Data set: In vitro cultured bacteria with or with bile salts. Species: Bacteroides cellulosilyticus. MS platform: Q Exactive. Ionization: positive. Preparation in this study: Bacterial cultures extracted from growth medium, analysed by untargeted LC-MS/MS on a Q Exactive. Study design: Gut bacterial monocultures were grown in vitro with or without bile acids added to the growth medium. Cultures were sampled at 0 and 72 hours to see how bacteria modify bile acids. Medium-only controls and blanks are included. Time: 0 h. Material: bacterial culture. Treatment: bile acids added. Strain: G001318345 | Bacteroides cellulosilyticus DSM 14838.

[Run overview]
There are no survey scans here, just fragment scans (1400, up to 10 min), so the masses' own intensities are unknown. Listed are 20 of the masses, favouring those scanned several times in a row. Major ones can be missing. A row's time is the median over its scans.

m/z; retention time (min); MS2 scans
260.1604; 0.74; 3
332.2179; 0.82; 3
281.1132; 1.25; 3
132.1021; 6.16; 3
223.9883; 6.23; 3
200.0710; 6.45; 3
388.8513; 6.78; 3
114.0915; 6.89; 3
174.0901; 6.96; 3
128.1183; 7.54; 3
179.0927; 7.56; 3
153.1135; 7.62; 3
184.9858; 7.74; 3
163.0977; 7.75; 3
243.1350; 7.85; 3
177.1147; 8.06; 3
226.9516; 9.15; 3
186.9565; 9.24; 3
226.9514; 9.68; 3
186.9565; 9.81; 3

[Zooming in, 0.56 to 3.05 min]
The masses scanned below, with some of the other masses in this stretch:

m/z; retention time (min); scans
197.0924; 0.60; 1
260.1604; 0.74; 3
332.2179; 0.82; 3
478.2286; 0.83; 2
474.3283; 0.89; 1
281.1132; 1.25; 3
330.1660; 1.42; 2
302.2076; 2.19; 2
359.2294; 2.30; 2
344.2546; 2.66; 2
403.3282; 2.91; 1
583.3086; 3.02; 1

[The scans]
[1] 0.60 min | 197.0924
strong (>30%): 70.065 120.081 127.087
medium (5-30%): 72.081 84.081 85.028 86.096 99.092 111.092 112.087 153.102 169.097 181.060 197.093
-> Composition C9H13N2O3+; not identified further. This ion alone may not settle the call.
Peak assignments:
  70.065: C4H8N+
  72.081: C4H10N+
  84.081: C5H10N+
  85.028: C4H5O2+
  99.092: C5H11N2+ (C4H2O3 lost)
  111.092: C6H11N2+ (C3H2O3 lost)
  120.081: C8H10N+ (CH3NO3 lost)
  127.087: C6H11N2O+ (C3H2O2 lost)
  153.102: C8H13N2O+ (CO2 lost)
  169.097: C8H13N2O2+ (CO lost)
  181.060: C8H9N2O3+ (CH4 lost)
  197.093: precursor

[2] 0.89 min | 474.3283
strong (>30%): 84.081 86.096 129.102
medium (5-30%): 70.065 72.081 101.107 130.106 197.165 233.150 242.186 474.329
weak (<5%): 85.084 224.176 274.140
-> Likely formula C22H43N5O6 ([M+H]+, ion C22H44N5O6+).
Peak assignments:
  70.065: C4H8N+
  72.081: C4H10N+
  84.081: C5H10N+
  86.096: C5H12N+
  101.107: C5H13N2+
  129.102: C6H13N2O+
  197.165: C11H21N2O+
  224.176: C12H22N3O+
  233.150: C10H21N2O4+
  242.186: C12H24N3O2+
  274.140: C11H20N3O5+
  474.329: precursor

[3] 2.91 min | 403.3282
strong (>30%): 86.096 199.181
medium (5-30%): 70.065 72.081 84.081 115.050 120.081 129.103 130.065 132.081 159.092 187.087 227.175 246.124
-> Likely formula C20H39N3O4 ([M+NH4]+, ion C20H43N4O4+).
Peak assignments:
  70.065: C4H8N+
  72.081: C4H10N+
  84.081: C5H10N+
  86.096: C5H12N+
  115.050: C4H7N2O2+
  120.081: C8H10N+
  129.103: C6H13N2O+
  130.065: C9H8N+
  132.081: C9H10N+
  159.092: C10H11N2+
  187.087: C11H11N2O+
  199.181: C11H23N2O+
  227.175: C12H23N2O2+

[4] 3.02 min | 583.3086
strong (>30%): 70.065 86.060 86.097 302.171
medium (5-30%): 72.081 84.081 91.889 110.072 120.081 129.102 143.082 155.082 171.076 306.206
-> Composition C26H43N6O9+; not identified further.
Peak assignments:
  70.065: C4H8N+
  72.081: C4H10N+
  84.081: C5H10N+
  86.060: C4H8NO+
  86.097: C5H12N+
  110.072: C5H8N3+
  120.081: C8H10N+
  129.102: C6H13N2O+
  143.082: C6H11N2O2+
  155.082: C7H11N2O2+
  171.076: C7H11N2O3+
  302.171: C13H24N3O5+
  306.206: C18H28NO3+

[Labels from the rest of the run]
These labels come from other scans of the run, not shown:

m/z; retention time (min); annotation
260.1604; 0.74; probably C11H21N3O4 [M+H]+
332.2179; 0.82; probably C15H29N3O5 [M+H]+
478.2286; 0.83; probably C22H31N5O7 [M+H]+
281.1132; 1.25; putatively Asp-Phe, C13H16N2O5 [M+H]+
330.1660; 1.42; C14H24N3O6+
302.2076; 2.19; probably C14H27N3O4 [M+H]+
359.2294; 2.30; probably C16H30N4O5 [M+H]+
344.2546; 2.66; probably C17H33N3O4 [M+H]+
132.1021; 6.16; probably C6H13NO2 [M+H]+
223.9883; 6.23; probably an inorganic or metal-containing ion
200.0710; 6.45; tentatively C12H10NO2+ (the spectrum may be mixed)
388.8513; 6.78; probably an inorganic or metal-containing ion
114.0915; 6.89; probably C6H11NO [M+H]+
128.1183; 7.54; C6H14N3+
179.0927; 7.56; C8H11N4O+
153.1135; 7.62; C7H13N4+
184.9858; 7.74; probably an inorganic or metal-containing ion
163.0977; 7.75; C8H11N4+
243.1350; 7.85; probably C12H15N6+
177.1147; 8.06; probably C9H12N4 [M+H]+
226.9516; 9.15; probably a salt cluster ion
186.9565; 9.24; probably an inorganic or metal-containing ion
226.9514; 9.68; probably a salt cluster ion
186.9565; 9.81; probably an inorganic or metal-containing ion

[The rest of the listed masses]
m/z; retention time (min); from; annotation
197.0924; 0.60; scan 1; probably C9H13N2O3+
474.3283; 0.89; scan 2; probably C22H43N5O6 [M+H]+
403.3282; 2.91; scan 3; probably C20H39N3O4 [M+NH4]+
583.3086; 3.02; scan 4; C26H43N6O9+
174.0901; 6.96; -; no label